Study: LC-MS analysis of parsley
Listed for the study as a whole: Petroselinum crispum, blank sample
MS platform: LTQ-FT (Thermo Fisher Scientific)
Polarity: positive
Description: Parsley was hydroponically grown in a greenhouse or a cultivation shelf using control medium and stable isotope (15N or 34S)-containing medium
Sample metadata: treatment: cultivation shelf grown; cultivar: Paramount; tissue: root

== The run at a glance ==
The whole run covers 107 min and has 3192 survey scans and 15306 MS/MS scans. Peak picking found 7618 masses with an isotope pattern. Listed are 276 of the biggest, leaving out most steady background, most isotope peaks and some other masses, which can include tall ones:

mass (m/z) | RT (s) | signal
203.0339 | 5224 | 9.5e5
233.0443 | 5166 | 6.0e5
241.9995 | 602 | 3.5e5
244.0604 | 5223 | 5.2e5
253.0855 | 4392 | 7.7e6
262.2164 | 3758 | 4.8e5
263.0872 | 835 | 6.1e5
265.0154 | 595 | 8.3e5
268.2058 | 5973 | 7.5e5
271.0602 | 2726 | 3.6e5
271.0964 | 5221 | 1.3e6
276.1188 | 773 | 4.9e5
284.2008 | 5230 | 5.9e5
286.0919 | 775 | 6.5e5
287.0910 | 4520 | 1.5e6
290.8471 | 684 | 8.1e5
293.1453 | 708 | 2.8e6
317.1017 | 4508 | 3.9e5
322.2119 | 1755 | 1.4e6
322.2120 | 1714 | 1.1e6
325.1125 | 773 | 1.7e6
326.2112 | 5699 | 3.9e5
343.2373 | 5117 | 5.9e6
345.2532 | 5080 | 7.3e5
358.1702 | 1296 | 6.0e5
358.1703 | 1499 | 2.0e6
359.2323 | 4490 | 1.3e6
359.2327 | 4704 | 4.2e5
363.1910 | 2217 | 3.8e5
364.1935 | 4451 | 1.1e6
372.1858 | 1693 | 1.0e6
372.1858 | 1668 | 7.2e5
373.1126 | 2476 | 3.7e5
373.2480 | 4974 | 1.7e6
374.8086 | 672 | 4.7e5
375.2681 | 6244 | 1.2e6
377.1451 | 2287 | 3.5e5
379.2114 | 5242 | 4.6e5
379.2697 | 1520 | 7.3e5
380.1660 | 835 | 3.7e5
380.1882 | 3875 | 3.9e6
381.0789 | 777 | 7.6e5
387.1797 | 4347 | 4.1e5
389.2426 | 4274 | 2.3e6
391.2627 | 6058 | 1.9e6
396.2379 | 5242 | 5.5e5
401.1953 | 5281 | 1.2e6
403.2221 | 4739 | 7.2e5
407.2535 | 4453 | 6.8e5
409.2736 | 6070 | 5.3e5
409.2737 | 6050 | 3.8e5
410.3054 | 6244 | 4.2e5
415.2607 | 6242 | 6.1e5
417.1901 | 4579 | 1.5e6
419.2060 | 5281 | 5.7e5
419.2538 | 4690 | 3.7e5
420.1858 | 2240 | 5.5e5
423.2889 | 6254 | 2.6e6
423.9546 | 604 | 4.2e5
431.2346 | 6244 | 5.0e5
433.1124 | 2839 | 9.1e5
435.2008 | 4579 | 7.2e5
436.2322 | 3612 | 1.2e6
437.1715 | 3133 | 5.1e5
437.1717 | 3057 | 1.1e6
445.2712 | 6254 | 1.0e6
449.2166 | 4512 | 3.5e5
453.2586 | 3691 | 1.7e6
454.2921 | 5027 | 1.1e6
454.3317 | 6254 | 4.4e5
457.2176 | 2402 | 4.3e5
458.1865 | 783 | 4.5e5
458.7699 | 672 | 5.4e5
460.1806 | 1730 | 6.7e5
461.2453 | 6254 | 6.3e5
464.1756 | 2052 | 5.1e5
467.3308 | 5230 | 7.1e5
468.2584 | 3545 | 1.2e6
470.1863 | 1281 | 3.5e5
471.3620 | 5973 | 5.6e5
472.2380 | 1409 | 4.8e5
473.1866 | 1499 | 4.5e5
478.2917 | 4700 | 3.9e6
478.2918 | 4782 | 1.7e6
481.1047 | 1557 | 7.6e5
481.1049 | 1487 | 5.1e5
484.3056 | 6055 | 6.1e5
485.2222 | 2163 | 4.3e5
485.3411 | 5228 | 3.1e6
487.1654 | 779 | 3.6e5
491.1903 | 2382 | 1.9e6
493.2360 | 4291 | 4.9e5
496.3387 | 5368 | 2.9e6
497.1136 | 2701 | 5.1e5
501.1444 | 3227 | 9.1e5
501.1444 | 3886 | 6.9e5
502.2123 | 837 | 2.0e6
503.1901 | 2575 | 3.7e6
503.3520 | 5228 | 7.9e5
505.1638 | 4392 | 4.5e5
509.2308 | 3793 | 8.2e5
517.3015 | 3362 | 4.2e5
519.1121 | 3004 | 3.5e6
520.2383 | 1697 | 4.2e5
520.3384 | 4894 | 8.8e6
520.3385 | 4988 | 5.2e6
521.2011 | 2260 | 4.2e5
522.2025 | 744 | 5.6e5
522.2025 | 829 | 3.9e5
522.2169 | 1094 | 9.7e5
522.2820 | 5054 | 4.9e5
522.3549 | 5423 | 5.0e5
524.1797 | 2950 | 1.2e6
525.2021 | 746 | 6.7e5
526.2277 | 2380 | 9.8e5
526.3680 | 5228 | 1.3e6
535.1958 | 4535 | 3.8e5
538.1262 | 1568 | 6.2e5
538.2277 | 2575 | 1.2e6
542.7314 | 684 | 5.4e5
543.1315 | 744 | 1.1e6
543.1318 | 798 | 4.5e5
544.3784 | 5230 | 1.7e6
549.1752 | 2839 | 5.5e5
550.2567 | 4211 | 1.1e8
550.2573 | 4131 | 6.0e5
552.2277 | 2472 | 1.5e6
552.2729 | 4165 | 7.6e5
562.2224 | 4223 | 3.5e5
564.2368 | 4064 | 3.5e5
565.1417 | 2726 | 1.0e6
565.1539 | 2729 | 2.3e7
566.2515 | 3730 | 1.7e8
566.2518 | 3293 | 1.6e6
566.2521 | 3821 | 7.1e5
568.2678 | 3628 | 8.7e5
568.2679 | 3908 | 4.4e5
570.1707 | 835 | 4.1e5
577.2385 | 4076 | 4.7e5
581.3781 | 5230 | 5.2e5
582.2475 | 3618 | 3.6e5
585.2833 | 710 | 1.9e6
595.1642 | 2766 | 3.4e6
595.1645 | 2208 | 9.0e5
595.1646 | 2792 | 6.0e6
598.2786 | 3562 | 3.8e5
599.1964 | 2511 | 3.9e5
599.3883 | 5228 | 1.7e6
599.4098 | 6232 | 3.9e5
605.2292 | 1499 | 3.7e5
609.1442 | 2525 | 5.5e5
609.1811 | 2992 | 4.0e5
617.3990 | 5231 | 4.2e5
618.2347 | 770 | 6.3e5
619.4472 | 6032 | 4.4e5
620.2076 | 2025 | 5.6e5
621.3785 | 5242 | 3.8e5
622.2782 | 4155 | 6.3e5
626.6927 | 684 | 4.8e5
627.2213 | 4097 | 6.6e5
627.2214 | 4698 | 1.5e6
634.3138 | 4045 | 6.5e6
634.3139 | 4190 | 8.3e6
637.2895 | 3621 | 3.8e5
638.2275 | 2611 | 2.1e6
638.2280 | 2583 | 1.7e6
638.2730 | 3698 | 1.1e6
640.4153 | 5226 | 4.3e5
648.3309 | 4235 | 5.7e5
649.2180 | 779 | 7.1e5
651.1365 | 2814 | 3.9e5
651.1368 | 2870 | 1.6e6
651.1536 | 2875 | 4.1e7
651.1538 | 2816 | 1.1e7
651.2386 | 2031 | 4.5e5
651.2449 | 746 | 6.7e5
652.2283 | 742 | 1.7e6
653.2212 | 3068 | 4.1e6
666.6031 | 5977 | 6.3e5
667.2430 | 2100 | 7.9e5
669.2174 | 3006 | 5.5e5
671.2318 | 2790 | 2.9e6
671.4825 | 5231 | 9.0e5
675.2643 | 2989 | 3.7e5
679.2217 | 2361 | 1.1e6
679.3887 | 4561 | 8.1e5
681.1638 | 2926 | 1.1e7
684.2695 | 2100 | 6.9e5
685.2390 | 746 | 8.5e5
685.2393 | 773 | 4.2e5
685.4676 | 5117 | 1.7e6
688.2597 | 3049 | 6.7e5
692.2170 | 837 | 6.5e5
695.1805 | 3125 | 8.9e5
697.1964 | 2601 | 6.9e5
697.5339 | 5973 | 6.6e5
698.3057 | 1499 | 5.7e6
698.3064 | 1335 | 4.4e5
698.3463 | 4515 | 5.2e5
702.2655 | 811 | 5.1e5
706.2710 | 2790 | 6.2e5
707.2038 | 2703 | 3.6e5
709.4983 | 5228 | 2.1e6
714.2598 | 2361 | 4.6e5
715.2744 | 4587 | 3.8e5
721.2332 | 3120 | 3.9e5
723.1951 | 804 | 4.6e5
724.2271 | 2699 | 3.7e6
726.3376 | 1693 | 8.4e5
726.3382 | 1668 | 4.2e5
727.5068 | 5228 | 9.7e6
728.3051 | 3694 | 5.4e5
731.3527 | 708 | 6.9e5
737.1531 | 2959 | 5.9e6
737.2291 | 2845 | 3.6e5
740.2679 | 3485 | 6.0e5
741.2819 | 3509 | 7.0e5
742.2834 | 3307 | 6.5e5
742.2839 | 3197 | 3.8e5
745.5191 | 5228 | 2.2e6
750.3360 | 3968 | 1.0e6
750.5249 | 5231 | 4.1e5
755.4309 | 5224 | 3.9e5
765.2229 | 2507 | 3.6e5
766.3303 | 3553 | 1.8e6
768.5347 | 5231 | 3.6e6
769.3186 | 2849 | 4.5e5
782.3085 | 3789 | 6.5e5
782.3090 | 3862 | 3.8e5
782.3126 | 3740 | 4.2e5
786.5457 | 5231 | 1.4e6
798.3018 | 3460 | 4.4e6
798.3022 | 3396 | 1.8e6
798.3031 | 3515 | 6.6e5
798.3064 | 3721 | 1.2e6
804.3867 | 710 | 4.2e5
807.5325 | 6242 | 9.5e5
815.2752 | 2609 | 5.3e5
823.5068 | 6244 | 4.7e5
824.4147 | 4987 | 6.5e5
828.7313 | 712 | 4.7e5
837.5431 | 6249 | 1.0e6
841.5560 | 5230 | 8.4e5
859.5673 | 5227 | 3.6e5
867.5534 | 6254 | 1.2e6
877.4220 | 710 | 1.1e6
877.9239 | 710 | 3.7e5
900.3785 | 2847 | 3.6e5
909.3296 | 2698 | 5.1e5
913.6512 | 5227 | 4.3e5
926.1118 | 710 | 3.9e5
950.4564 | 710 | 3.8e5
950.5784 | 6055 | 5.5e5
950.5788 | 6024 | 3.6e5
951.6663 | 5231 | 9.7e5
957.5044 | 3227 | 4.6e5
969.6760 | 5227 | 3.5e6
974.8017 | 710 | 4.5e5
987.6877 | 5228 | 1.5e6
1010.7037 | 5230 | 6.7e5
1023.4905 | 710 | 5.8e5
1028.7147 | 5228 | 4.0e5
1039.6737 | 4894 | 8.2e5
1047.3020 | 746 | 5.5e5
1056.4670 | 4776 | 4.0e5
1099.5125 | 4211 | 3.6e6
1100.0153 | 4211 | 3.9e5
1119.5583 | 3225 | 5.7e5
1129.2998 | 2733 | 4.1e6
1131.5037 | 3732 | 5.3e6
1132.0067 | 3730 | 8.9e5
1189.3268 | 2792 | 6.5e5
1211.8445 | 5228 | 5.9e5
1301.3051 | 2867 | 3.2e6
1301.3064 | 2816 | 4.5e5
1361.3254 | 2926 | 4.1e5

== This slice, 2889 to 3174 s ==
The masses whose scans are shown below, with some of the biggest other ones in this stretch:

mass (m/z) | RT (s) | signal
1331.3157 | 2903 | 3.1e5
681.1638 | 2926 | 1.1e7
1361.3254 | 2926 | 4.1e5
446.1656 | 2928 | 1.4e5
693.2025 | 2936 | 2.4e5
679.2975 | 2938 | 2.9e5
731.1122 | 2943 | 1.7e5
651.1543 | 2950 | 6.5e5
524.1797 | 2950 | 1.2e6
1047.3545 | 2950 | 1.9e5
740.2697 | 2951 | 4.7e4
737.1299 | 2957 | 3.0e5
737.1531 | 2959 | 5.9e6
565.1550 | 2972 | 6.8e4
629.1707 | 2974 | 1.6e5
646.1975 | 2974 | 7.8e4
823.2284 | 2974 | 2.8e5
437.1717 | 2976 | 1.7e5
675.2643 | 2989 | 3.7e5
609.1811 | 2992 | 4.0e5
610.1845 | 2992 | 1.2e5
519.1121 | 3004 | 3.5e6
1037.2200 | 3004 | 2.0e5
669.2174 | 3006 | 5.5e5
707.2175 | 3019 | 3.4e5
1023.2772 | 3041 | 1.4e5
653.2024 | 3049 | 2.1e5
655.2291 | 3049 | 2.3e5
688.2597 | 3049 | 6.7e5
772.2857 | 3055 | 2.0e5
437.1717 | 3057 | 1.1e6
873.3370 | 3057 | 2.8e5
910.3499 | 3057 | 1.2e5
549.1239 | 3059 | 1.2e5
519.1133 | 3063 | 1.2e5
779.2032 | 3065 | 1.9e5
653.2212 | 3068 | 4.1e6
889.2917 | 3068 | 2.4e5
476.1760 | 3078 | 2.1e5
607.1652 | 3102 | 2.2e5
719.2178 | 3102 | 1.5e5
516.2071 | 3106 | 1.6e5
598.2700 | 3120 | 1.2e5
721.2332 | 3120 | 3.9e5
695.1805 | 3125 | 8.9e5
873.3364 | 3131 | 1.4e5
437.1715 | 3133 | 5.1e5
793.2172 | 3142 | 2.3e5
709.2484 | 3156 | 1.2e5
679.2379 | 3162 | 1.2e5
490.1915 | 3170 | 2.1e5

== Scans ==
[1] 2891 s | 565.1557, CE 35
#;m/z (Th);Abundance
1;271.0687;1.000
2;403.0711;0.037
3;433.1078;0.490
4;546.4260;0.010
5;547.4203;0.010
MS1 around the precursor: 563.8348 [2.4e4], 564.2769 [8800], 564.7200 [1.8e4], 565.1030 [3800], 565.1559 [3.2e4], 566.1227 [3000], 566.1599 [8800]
Best ion formula, uncertain: C26H29O14+. A better scan would help confirm this. Some main peaks are unassigned, so the spectrum may be mixed.

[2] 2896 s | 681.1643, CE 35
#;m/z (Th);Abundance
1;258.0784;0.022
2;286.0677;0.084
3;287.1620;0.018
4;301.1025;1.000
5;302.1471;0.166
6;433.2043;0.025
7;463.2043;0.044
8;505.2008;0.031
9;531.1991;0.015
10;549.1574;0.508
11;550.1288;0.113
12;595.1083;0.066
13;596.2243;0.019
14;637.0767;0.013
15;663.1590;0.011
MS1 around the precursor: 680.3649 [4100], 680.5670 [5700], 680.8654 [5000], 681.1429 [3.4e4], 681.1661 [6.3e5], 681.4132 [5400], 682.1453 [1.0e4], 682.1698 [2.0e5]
Formula candidates: C24H34N4O17P+, score 0.12.

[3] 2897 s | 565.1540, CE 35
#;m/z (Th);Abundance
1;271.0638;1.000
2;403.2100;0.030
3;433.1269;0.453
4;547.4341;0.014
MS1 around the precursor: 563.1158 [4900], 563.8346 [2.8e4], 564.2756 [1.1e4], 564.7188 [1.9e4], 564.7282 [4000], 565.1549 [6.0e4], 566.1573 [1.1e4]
Best ion formula, uncertain: C26H29O14+. A better scan would help confirm this.

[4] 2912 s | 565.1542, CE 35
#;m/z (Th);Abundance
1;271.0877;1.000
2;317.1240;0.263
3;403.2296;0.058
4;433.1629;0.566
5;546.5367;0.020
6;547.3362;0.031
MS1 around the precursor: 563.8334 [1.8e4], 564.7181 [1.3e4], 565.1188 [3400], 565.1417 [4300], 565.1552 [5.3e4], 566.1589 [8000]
Best ion formula, uncertain: C26H29O14+. A better scan would help confirm this. Some main peaks are unassigned, so the spectrum may be mixed.

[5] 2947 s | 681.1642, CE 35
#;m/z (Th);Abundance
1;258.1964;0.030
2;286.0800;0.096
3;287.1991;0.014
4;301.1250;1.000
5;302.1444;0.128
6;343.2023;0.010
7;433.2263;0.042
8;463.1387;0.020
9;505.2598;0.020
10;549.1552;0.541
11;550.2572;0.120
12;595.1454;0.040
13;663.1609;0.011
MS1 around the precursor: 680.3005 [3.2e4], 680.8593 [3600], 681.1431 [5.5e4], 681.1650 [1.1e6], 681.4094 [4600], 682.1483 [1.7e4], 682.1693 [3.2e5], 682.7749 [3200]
Best ion formula, uncertain: C30H33O18+. A better scan would help confirm this.

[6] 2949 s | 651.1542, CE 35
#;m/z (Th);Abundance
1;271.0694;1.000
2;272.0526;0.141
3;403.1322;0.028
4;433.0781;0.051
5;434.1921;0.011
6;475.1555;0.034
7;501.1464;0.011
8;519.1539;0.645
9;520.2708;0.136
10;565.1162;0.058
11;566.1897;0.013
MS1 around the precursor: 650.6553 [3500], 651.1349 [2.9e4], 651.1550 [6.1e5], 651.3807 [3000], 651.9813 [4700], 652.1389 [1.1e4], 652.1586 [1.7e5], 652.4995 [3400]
Formula candidates: C23H32N4O16P+, score 0.12.

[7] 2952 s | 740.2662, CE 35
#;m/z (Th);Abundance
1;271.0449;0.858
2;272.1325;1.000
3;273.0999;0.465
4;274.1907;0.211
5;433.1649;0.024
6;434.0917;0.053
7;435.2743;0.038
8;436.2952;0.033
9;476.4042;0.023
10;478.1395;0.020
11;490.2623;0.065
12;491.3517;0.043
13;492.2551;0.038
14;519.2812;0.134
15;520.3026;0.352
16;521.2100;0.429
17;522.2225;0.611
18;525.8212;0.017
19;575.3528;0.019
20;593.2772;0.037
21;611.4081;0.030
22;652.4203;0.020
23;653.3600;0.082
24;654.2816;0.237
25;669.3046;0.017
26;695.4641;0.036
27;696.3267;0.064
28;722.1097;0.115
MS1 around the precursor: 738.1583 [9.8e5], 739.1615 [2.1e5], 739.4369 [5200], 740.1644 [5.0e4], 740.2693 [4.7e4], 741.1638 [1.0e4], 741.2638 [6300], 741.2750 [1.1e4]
Formula candidates: C37H46N3O9S2+, score 0.13. The spectrum may be mixed.

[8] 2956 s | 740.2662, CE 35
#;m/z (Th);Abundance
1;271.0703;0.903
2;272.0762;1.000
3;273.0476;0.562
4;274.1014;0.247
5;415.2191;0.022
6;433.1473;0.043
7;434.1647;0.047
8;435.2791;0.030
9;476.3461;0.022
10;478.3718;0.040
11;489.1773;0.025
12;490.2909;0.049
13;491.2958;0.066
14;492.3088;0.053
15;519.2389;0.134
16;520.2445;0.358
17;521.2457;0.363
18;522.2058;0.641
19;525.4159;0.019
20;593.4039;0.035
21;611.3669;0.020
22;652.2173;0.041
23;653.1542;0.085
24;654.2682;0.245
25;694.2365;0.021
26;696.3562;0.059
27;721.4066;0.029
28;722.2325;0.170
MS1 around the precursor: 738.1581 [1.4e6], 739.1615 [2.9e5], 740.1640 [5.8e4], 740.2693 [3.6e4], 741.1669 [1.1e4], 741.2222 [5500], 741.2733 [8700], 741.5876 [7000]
Formula candidates: C36H42N3O14+, score 0.16. The spectrum may be mixed.

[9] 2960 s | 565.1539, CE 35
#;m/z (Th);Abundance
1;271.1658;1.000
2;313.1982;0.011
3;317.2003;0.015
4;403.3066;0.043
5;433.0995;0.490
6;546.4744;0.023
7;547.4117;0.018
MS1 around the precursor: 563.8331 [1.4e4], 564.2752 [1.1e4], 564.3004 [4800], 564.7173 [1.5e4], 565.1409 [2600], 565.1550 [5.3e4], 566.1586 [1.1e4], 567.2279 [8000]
Best ion formula, uncertain: C26H29O14+. A better scan would help confirm this. Some main peaks are unassigned, so the spectrum may be mixed.

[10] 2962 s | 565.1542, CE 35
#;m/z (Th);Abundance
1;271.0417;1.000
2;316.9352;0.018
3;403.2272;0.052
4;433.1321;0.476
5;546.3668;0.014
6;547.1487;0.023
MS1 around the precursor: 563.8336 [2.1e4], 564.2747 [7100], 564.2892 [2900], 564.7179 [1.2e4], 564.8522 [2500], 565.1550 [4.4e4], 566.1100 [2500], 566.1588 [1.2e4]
Best ion formula, uncertain: C26H29O14+. A better scan would help confirm this. Some main peaks are unassigned, so the spectrum may be mixed.

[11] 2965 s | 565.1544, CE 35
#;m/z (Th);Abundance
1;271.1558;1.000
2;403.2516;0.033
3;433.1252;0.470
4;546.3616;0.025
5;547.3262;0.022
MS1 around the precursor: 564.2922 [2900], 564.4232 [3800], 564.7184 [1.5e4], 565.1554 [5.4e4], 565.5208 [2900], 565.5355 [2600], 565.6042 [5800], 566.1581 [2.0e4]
Best ion formula, uncertain: C26H29O14+. A better scan would help confirm this.

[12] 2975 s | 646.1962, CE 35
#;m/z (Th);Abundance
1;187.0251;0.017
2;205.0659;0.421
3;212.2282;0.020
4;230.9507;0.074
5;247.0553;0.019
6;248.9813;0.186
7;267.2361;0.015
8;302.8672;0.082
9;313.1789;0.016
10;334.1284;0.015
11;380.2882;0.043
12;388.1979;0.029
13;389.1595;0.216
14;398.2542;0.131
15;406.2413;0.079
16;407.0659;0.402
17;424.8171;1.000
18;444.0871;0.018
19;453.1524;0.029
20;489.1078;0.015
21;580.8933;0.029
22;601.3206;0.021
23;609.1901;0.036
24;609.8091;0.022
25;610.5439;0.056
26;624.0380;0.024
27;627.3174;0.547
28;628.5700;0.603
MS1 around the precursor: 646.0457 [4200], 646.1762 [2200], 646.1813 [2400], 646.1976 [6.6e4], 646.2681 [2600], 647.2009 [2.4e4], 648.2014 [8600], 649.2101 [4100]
Assigned ions: 407.0659 C11H19O16+, 389.1595 C21H25O7+. Best ion formula, uncertain: C27H36NO17+. Some main peaks are unassigned, so the spectrum may be mixed.

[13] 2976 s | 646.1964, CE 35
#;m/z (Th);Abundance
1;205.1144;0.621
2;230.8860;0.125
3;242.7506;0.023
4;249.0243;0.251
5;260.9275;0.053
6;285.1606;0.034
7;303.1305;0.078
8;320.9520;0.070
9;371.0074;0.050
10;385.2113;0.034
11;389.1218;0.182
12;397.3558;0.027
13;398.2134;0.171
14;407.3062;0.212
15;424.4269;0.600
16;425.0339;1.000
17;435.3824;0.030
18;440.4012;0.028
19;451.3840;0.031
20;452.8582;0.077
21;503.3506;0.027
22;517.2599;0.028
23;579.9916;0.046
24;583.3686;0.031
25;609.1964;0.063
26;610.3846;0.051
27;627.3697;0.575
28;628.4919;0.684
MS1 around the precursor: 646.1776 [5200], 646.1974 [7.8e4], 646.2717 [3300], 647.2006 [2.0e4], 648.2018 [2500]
Peaks explained: 425.0339 C17H13O13+, 389.1218 C20H21O8+, 249.0243 C8H9O9+. Best ion formula, uncertain: C27H36NO17+. Some main peaks are unassigned, so the spectrum may be mixed.

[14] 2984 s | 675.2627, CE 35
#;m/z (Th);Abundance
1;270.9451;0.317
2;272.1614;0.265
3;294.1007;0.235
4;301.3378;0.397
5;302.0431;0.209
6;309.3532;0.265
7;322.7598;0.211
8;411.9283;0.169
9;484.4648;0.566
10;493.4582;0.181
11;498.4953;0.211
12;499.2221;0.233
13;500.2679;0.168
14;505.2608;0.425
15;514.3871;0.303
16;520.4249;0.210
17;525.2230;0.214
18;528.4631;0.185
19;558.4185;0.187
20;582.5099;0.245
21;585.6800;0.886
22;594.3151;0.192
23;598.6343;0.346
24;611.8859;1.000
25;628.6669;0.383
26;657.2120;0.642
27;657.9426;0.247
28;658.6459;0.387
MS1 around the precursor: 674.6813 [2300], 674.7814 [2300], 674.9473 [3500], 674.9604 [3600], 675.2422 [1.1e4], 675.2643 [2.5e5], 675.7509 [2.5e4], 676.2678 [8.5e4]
Best ion formula, uncertain: C32H44NaO14+. Some main peaks are unassigned, so the spectrum may be mixed.

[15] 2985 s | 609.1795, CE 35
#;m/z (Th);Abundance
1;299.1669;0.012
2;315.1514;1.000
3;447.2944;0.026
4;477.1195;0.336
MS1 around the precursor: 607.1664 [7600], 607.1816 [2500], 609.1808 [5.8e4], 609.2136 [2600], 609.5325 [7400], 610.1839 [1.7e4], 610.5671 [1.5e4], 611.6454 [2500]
Best ion formula, uncertain: C28H33O15+. A better scan would help confirm this. Some main peaks are unassigned, so the spectrum may be mixed.

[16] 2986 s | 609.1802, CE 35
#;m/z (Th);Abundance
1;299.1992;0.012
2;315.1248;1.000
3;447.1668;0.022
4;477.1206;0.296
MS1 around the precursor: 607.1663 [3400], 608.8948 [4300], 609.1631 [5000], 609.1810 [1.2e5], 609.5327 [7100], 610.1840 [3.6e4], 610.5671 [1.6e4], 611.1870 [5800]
Best ion formula, uncertain: C28H33O15+. A better scan would help confirm this.

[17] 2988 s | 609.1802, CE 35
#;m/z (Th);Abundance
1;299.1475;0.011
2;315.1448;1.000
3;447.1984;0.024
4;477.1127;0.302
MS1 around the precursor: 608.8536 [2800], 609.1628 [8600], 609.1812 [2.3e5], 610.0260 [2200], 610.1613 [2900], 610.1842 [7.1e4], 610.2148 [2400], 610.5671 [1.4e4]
Best ion formula, uncertain: C28H33O15+. A better scan would help confirm this. (p = 0.71)

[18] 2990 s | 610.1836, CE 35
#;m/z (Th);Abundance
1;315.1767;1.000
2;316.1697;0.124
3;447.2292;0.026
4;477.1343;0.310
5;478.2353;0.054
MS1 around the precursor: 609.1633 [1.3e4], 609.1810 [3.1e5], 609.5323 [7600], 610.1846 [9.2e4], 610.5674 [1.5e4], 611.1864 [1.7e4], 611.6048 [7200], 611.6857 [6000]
Best ion formula, uncertain: C28H33O15+. The selected precursor is its M+1 isotope peak.

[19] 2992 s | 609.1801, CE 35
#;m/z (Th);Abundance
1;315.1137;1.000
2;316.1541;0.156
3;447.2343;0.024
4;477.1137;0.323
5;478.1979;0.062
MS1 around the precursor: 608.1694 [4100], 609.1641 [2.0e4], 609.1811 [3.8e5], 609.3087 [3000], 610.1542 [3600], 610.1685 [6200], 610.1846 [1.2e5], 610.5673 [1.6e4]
Best ion formula, uncertain: C28H33O15+. A better scan would help confirm this.

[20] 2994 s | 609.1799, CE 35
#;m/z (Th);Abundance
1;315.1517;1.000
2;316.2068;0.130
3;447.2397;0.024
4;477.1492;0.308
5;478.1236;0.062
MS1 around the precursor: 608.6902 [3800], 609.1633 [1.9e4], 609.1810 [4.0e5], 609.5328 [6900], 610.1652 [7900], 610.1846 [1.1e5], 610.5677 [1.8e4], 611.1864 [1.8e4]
Best ion formula, uncertain: C28H33O15+. A better scan would help confirm this. Some main peaks are unassigned, so the spectrum may be mixed.

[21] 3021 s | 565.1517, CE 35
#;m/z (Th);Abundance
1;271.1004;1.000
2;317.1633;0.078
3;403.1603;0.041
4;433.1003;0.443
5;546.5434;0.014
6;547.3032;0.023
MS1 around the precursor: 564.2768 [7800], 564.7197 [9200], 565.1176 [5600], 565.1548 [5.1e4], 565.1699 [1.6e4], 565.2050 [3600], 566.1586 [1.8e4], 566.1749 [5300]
Formula candidates: C21H29N2O16+, score 0.26.

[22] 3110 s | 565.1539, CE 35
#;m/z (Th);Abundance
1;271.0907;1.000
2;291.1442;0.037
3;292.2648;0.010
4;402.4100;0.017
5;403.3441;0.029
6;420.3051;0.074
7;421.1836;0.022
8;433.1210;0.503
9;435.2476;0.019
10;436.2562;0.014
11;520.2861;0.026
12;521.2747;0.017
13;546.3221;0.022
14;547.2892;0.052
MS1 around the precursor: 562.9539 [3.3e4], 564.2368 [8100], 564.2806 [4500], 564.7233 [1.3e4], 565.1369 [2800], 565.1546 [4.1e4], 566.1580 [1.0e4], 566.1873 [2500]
Ion formula C26H29O14+; adduct and structure open. A better scan would help confirm this. Some main peaks are unassigned, so the spectrum may be mixed.

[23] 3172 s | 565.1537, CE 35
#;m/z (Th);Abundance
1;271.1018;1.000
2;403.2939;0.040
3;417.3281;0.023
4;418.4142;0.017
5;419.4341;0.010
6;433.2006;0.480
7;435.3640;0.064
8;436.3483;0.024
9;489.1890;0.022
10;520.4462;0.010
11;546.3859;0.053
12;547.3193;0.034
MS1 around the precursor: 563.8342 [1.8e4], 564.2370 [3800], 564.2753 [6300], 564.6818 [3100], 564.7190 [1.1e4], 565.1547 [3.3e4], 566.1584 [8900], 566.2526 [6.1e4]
Formula candidates: C30H31O7P2+, score 0.13.

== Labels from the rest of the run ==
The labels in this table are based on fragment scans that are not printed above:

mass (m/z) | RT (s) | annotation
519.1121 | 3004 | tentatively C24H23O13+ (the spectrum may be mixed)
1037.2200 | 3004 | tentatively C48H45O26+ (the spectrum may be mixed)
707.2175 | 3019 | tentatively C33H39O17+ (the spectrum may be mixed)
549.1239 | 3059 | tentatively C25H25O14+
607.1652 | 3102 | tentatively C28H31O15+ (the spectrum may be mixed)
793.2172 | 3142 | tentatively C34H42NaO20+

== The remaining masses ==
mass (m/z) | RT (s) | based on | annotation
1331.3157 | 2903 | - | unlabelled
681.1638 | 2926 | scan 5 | tentatively C30H33O18+
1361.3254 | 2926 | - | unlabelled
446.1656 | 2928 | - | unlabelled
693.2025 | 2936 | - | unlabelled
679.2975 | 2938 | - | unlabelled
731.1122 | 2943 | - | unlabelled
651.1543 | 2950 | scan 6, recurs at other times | unlabelled (perhaps background, or a peak's tail)
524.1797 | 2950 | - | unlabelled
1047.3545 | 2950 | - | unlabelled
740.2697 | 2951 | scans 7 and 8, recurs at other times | unlabelled (perhaps background, or a peak's tail)
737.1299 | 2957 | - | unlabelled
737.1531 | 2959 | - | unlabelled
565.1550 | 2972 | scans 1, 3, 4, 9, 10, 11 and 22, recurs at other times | tentatively C26H29O14+ (the spectrum may be mixed) (perhaps background, or a peak's tail)
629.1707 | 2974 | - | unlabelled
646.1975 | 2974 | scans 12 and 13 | tentatively C27H36NO17+ (the spectrum may be mixed)
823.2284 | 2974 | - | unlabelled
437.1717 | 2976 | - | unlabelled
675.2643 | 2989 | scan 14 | tentatively C32H44NaO14+ (the spectrum may be mixed)
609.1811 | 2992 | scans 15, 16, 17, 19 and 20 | tentatively C28H33O15+ (the spectrum may be mixed)
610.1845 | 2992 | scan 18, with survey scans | probably an isotope peak of 609.1811
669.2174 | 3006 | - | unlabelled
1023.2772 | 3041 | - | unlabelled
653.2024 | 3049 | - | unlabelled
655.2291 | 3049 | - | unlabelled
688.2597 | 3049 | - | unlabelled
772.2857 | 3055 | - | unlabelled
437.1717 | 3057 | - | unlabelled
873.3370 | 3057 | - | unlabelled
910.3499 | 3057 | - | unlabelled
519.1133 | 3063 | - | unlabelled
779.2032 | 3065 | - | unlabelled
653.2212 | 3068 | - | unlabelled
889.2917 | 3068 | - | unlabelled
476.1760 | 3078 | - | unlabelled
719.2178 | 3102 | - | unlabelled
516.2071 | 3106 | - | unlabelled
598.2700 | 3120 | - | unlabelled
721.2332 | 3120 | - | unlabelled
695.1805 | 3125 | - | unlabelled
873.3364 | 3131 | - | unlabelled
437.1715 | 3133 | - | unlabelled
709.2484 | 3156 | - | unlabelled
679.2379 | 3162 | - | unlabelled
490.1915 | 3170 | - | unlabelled